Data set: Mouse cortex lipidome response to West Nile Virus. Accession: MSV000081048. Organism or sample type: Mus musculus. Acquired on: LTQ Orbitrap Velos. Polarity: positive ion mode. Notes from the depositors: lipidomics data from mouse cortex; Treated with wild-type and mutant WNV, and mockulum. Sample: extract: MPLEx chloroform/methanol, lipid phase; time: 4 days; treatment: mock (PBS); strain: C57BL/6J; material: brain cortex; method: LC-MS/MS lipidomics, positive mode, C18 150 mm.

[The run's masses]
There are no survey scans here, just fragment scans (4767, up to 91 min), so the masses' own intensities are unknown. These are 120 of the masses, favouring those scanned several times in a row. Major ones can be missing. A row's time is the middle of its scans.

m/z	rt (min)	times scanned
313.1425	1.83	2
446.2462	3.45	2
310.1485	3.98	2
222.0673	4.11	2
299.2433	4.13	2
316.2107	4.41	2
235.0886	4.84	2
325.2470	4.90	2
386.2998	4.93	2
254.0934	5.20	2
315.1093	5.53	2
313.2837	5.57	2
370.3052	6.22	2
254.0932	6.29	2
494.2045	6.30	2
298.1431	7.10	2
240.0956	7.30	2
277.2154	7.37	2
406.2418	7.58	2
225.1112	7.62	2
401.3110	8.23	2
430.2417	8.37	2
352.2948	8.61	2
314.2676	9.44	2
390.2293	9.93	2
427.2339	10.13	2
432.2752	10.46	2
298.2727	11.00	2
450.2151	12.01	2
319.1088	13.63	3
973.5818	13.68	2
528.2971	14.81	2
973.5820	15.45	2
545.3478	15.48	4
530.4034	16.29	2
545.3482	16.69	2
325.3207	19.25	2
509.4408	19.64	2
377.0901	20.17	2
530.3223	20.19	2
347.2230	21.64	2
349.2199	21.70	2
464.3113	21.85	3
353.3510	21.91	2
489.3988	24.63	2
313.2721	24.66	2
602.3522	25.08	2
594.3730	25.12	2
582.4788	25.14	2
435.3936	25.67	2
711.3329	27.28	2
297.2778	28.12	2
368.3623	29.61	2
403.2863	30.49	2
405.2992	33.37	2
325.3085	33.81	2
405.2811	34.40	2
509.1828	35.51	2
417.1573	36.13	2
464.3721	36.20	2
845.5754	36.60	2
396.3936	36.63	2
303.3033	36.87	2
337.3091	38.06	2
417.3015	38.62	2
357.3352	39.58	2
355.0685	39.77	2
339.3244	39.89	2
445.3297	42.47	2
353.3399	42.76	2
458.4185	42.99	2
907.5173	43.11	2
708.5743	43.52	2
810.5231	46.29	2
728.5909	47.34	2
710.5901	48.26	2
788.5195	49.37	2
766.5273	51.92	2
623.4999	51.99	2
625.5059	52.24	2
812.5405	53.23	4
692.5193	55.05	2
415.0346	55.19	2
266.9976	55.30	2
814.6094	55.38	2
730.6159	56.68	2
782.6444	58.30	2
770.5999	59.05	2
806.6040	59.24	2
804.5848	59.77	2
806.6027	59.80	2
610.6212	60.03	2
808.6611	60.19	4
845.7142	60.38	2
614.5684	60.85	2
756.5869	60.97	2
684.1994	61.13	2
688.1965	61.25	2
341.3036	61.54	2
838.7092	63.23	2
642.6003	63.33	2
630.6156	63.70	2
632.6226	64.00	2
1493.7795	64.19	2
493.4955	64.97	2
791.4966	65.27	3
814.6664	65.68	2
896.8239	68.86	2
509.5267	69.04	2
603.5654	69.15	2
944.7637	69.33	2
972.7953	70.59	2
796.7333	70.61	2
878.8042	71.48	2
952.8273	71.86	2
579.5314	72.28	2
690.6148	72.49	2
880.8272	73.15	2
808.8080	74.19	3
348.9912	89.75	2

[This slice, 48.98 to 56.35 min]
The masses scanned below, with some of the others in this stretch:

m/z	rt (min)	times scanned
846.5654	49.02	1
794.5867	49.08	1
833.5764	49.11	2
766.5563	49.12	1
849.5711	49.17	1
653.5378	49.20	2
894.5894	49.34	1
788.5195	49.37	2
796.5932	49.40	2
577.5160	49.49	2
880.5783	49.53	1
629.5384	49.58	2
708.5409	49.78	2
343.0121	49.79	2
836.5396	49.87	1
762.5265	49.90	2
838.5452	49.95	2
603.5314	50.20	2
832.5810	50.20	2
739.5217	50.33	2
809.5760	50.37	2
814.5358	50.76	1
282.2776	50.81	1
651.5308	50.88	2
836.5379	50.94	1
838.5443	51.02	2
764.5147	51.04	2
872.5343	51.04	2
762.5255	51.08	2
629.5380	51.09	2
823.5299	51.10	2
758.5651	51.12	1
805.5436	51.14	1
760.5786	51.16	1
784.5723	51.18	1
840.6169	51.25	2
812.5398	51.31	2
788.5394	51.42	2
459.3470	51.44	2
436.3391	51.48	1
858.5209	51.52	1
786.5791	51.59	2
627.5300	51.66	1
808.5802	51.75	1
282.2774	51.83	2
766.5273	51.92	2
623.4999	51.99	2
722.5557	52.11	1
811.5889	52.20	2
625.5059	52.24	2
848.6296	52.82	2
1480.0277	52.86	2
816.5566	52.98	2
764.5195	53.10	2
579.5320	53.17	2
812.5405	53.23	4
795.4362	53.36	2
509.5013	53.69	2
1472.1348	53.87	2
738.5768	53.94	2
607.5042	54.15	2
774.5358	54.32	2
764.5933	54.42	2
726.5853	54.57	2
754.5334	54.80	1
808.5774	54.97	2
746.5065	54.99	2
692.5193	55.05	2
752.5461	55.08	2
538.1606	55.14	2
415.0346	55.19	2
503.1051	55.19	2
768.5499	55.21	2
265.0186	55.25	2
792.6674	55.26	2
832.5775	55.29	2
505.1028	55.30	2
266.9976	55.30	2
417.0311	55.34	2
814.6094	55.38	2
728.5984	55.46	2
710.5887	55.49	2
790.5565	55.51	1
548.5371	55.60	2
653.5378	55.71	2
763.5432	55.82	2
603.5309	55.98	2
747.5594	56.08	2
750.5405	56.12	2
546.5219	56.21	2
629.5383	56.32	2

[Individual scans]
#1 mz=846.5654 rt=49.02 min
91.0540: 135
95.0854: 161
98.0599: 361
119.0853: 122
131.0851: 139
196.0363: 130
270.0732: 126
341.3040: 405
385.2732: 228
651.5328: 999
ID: Low-mass fragments fit 131.0851 C10H11+, 119.0853 C9H11+, 98.0599 C5H8NO+, 95.0854 C7H11+, 91.0540 C7H7+.

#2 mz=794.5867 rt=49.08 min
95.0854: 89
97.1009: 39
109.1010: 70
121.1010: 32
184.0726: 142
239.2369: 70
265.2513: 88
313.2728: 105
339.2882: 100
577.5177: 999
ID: Best ion formula, uncertain: C42H85NO10P+.
Peak formulas, by exact mass: m/z 577.5177 C37H69O4+ | m/z 339.2882 C21H39O3+ | m/z 313.2728 C19H37O3+ | m/z 265.2513 C18H33O+ | m/z 239.2369 C16H31O+ | m/z 184.0726 C5H15NO4P+ | m/z 109.1010 C8H13+ | m/z 95.0854 C7H11+

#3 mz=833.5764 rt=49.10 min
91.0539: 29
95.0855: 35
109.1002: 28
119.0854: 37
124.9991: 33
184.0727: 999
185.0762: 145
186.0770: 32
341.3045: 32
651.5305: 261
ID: Tentatively the lipid PE 42:8 (C47H78NO8P, [M+NH4]+). This scan alone may not settle the call. (p = 0.66).
Peak formulas, by exact mass: m/z 184.0727 C5H15NO4P+

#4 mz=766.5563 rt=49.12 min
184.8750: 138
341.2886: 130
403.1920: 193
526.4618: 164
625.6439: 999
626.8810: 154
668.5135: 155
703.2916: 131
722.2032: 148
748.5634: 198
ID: Best ion formula, uncertain: C40H81NO10P+. Some main peaks are unassigned, so the spectrum may be mixed.

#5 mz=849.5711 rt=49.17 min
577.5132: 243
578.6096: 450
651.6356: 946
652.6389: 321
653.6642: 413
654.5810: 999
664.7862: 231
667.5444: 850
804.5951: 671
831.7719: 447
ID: Best ion formula, uncertain: C47H82N2O9P+.

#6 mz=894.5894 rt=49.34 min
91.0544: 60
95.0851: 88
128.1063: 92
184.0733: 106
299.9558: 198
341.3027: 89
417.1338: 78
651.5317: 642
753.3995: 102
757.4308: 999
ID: Low-mass fragments fit 95.0851 C7H11+, 91.0544 C7H7+.

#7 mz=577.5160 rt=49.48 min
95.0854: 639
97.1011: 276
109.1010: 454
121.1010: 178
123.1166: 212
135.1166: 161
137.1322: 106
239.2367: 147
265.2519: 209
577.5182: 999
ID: Composition C37H69O4+; not identified further. (p = 1.00).
Peak formulas, by exact mass: m/z 577.5182 C37H69O4+ precursor | m/z 265.2519 C18H33O+ | m/z 239.2367 C16H31O+ | m/z 137.1322 C10H17+ | m/z 135.1166 C10H15+ | m/z 123.1166 C9H15+ | m/z 121.1010 C9H13+ | m/z 109.1010 C8H13+ | m/z 97.1011 C7H13+ | m/z 95.0854 C7H11+

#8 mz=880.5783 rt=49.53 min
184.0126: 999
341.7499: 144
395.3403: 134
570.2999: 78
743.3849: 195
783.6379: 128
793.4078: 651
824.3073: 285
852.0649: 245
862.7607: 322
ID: Tentatively the lipid PC 42:8 (C50H84NO8P, [M+Na]+).

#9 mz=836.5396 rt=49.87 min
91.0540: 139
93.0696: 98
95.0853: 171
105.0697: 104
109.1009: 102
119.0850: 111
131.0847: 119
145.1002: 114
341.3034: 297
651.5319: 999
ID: [M+H]+ of PS 40:6, C46H78NO10P (rule-based lipid annotation).
Peak formulas, by exact mass: m/z 341.3034 C21H41O3+ | m/z 145.1002 C11H13+ | m/z 131.0847 C10H11+ | m/z 119.0850 C9H11+ | m/z 109.1009 C8H13+ | m/z 105.0697 C8H9+ | m/z 95.0853 C7H11+ | m/z 93.0696 C7H9+ | m/z 91.0540 C7H7+

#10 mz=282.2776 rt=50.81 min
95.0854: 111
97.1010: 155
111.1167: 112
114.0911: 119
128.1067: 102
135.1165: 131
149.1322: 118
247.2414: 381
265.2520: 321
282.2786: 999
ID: Tentatively the lipid FA 18:1 amide (C18H35NO, [M+H]+). (p = 0.50).
Peak formulas, by exact mass: m/z 282.2786 C18H36NO+ precursor | m/z 265.2520 C18H33O+ loss of NH3 | m/z 247.2414 C18H31+ loss of H2O + NH3 | m/z 149.1322 C11H17+ | m/z 135.1165 C10H15+ | m/z 128.1067 C7H14NO+ | m/z 114.0911 C6H12NO+ | m/z 111.1167 C8H15+ | m/z 97.1010 C7H13+ | m/z 95.0854 C7H11+

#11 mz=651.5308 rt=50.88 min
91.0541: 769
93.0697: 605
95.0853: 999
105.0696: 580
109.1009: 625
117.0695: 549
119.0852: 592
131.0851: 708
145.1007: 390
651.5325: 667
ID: Composition C43H71O4+; not identified further. (p = 0.97).
Peak formulas, by exact mass: m/z 651.5325 C43H71O4+ precursor | m/z 145.1007 C11H13+ | m/z 131.0851 C10H11+ | m/z 119.0852 C9H11+ | m/z 117.0695 C9H9+ | m/z 109.1009 C8H13+ | m/z 105.0696 C8H9+ | m/z 95.0853 C7H11+ | m/z 93.0697 C7H9+ | m/z 91.0541 C7H7+

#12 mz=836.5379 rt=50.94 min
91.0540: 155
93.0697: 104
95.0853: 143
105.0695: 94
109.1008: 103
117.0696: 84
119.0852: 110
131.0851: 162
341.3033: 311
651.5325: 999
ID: [M+H]+ of PS 40:6, C46H78NO10P (rule-based lipid annotation).
Peak formulas, by exact mass: m/z 341.3033 C21H41O3+ | m/z 131.0851 C10H11+ | m/z 119.0852 C9H11+ | m/z 117.0696 C9H9+ | m/z 109.1008 C8H13+ | m/z 105.0695 C8H9+ | m/z 95.0853 C7H11+ | m/z 93.0697 C7H9+ | m/z 91.0540 C7H7+

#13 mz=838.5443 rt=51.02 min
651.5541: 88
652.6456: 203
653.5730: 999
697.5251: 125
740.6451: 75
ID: Tentatively the lipid PS 40:6 (C46H78NO10P, [M+H]+). The selected precursor is its M+2 isotope peak. (p = 0.63)

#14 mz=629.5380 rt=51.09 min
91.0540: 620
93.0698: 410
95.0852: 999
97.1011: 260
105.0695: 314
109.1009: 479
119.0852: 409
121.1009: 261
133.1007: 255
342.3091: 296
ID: Low-mass fragments fit 133.1007 C10H13+, 121.1009 C9H13+, 119.0852 C9H11+, 109.1009 C8H13+, 105.0695 C8H9+, 97.1011 C7H13+, 95.0852 C7H11+, 93.0698 C7H9+, 91.0540 C7H7+. Possible markers: 91.0540 (benzyl or tropylium).

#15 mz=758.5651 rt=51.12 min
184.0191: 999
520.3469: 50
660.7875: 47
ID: Best ion formula, uncertain: C42H81NO8P+. This scan alone may not settle the call.

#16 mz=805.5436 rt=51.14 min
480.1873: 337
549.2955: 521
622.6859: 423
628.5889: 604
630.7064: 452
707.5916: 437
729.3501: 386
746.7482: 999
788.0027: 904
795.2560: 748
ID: Best ion formula, uncertain: C45H78N2O8P+. This ion alone may not settle the call.

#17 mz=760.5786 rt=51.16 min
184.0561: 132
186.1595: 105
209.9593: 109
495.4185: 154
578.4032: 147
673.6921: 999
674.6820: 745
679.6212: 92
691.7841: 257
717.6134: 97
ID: Best ion formula, uncertain: C42H83NO8P+. This scan alone may not settle the call.

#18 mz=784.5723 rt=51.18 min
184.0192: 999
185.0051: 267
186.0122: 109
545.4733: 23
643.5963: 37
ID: Best ion formula, uncertain: C44H81NO8P+. The selected precursor is its M+2 isotope peak.

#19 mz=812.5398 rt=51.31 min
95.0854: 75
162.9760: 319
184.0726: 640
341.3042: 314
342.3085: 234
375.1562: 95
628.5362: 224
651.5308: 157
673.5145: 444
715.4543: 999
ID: C44H79NO10P+; most likely C44H78NO10P as [M+H]+. No structure assigned. (p = 0.94).
Peak formulas, by exact mass: m/z 715.4543 C38H68O10P+ loss of C6H11N | m/z 673.5145 C38H74O7P+ | m/z 375.1562 C17H28O7P+ | m/z 341.3042 C21H41O3+ | m/z 184.0726 C5H15NO4P+ | m/z 95.0854 C7H11+

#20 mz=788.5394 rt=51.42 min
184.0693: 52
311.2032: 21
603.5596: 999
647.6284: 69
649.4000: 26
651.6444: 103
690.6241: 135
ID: Best ion formula, uncertain: C42H79NO10P+. (p = 0.74)

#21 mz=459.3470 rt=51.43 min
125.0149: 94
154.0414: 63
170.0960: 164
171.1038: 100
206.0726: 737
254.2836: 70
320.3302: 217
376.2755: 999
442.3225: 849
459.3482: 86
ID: Best ion formula, uncertain: C29H48ClN2+. (p = 0.50).
Peak formulas, by exact mass: m/z 459.3482 C29H48ClN2+ precursor | m/z 442.3225 C29H45ClN+ loss of NH3 | m/z 376.2755 C24H39ClN+ loss of C5H9N | m/z 320.3302 C22H42N+ | m/z 254.2836 C17H36N+ | m/z 206.0726 C12H13ClN+ | m/z 170.0960 C12H12N+ | m/z 154.0414 C8H9ClN+ | m/z 125.0149 C7H6Cl+

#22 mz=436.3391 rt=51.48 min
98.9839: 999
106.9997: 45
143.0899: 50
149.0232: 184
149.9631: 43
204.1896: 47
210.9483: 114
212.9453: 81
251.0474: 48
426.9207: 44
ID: Best ion formula, uncertain: C26H46NO4+. Some main peaks are unassigned, so the spectrum may be mixed.

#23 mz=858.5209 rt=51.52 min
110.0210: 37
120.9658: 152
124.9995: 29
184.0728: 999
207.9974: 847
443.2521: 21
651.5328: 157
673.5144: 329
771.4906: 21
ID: Composition C46H78NNaO10P+; not identified further. (p = 0.94). Likely class: Glycerophospholipids.
Peak formulas, by exact mass: m/z 207.9974 C3H8NNaO6P+

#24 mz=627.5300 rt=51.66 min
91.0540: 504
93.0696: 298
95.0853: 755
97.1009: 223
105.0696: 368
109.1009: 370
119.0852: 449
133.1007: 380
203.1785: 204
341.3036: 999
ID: Best ion formula, uncertain: C41H71O4+.
Peak formulas, by exact mass: m/z 341.3036 C21H41O3+ | m/z 203.1785 C15H23+ | m/z 133.1007 C10H13+ | m/z 119.0852 C9H11+ | m/z 109.1009 C8H13+ | m/z 105.0696 C8H9+ | m/z 97.1009 C7H13+ | m/z 95.0853 C7H11+ | m/z 93.0696 C7H9+ | m/z 91.0540 C7H7+

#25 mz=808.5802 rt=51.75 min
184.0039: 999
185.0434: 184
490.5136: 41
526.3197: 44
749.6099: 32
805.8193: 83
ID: Best ion formula, uncertain: C46H83NO8P+. This scan alone may not settle the call.

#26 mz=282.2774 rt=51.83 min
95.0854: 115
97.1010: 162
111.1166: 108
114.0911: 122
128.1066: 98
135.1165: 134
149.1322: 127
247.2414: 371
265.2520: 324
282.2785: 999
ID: Tentatively the lipid FA 18:1 amide (C18H35NO, [M+H]+). (p = 0.51).
Peak formulas, by exact mass: m/z 282.2785 C18H36NO+ precursor | m/z 265.2520 C18H33O+ loss of NH3 | m/z 247.2414 C18H31+ loss of H2O + NH3 | m/z 149.1322 C11H17+ | m/z 135.1165 C10H15+ | m/z 128.1066 C7H14NO+ | m/z 114.0911 C6H12NO+ | m/z 111.1166 C8H15+ | m/z 97.1010 C7H13+ | m/z 95.0854 C7H11+

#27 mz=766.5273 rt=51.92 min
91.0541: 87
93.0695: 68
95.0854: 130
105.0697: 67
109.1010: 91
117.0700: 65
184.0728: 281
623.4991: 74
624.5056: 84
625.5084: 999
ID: Mass differences fit C2H8NO4P to 625.5084. Low-mass fragments fit 117.0700 C9H9+, 109.1010 C8H13+, 105.0697 C8H9+, 95.0854 C7H11+, 93.0695 C7H9+, 91.0541 C7H7+.

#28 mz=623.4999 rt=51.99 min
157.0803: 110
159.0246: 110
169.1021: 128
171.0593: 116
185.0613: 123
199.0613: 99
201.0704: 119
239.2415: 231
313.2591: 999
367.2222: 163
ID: Composition C41H67O4+; not identified further. This scan alone may not settle the call. Some main peaks are unassigned, so the spectrum may be mixed.

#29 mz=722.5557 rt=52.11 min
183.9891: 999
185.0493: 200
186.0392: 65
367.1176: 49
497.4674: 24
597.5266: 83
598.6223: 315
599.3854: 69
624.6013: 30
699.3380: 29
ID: Best ion formula, uncertain: C39H79NO8P+. The selected precursor is its M+2 isotope peak.

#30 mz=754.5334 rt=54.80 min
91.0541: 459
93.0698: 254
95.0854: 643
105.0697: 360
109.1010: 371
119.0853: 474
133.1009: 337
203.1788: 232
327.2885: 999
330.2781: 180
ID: C42H77NO8P+; most likely C42H76NO8P as [M+H]+. No structure assigned. (p = 0.97). Likely class: Glycerophospholipids.
Peak formulas, by exact mass: m/z 330.2781 C22H36NO+ | m/z 327.2885 C20H39O3+ | m/z 203.1788 C15H23+ | m/z 133.1009 C10H13+ | m/z 119.0853 C9H11+ | m/z 109.1010 C8H13+ | m/z 105.0697 C8H9+ | m/z 95.0854 C7H11+ | m/z 93.0698 C7H9+ | m/z 91.0541 C7H7+

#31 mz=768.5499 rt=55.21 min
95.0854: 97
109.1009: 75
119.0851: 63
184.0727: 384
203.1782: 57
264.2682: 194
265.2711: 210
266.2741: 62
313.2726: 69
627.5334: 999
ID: Composition C43H79NO8P+; not identified further. (p = 1.00).
Peak formulas, by exact mass: m/z 627.5334 C41H71O4+ | m/z 313.2726 C19H37O3+ | m/z 264.2682 C18H34N+ | m/z 203.1782 C15H23+ | m/z 184.0727 C5H15NO4P+ | m/z 119.0851 C9H11+ | m/z 109.1009 C8H13+ | m/z 95.0854 C7H11+

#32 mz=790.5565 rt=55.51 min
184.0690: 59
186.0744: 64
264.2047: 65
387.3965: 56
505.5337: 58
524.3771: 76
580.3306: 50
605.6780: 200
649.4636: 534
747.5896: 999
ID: Best ion formula, uncertain: C42H81NO10P+.

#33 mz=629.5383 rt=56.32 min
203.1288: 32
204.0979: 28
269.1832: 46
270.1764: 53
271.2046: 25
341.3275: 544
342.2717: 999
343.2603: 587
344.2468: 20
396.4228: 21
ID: Best ion formula, uncertain: C41H71O4+. The selected precursor is its M+2 isotope peak.

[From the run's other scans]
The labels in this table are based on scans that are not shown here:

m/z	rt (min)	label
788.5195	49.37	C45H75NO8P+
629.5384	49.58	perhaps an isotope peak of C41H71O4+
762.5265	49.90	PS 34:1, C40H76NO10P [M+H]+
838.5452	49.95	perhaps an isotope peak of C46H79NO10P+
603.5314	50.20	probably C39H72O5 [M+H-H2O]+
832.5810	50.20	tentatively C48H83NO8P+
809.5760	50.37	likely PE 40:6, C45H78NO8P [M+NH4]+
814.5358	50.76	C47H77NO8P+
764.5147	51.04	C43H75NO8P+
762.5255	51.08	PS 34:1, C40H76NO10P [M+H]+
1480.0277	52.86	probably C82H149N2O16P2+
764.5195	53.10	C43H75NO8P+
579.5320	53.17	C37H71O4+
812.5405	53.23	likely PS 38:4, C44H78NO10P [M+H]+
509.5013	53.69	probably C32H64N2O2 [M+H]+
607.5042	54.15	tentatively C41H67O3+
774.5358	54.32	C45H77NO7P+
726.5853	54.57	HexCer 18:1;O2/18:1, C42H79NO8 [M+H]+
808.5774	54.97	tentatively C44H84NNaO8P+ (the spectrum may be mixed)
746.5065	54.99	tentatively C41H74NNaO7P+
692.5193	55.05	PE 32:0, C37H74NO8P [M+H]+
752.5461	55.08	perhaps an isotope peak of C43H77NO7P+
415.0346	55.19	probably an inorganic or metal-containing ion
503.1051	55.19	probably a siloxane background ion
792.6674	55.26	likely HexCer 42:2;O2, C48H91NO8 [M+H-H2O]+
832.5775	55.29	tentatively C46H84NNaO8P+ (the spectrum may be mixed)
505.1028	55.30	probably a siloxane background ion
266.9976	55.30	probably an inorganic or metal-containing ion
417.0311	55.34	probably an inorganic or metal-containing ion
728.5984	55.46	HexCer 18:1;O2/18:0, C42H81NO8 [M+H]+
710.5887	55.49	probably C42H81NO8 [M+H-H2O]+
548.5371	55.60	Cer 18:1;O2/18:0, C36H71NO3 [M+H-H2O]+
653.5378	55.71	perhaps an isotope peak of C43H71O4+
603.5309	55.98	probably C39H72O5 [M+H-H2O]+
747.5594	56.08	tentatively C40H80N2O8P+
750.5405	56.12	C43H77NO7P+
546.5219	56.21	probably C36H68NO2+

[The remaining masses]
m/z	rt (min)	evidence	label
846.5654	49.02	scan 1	unassigned
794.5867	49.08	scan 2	tentatively C42H85NO10P+
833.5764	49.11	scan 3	tentatively PE 42:8, C47H78NO8P [M+NH4]+
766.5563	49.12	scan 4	tentatively C40H81NO10P+ (the spectrum may be mixed)
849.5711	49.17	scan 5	tentatively C47H82N2O9P+
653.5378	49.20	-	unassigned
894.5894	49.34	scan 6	unassigned
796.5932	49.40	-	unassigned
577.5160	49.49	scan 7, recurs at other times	C37H69O4+ (perhaps background, or a peak's tail)
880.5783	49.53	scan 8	tentatively PC 42:8, C50H84NO8P [M+Na]+
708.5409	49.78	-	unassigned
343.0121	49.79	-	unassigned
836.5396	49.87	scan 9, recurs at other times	PS 40:6, C46H78NO10P [M+H]+ (perhaps background, or a peak's tail)
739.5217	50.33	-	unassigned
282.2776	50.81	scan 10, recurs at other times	tentatively FA 18:1 amide, C18H35NO [M+H]+, usually a lab contaminant (perhaps background, or a peak's tail)
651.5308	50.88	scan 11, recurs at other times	C43H71O4+ (perhaps background, or a peak's tail)
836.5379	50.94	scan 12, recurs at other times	PS 40:6, C46H78NO10P [M+H]+ (perhaps background, or a peak's tail)
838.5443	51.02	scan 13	perhaps an isotope peak of C46H79NO10P+
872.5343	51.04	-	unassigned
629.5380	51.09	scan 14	unassigned
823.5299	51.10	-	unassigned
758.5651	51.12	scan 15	tentatively C42H81NO8P+
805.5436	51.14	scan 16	tentatively C45H78N2O8P+
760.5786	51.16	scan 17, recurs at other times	tentatively C42H83NO8P+ (perhaps background, or a peak's tail)
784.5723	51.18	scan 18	perhaps an isotope peak of C44H81NO8P+
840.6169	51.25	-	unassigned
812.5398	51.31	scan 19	probably C44H78NO10P [M+H]+
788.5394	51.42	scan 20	tentatively C42H79NO10P+
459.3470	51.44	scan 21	tentatively C29H48ClN2+
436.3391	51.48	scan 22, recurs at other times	tentatively C26H46NO4+ (the spectrum may be mixed) (perhaps background, or a peak's tail)
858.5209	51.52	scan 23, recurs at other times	C46H78NNaO10P+ (perhaps background, or a peak's tail)
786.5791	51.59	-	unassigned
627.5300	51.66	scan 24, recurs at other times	tentatively C41H71O4+ (perhaps background, or a peak's tail)
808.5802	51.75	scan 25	tentatively C46H83NO8P+
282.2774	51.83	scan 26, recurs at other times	tentatively FA 18:1 amide, C18H35NO [M+H]+, usually a lab contaminant (perhaps background, or a peak's tail)
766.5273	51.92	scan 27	unassigned
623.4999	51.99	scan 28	probably C41H67O4+ (the spectrum may be mixed)
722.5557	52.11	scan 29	perhaps an isotope peak of C39H79NO8P+
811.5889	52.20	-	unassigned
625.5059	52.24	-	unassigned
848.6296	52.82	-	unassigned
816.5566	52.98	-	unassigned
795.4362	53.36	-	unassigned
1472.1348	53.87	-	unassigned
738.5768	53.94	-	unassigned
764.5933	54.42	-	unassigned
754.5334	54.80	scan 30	probably C42H76NO8P [M+H]+
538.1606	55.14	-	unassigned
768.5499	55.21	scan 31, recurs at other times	C43H79NO8P+ (perhaps background, or a peak's tail)
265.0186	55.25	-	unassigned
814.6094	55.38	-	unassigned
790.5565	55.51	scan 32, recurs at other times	tentatively C42H81NO10P+ (perhaps background, or a peak's tail)
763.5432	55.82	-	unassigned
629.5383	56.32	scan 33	perhaps an isotope peak of C41H71O4+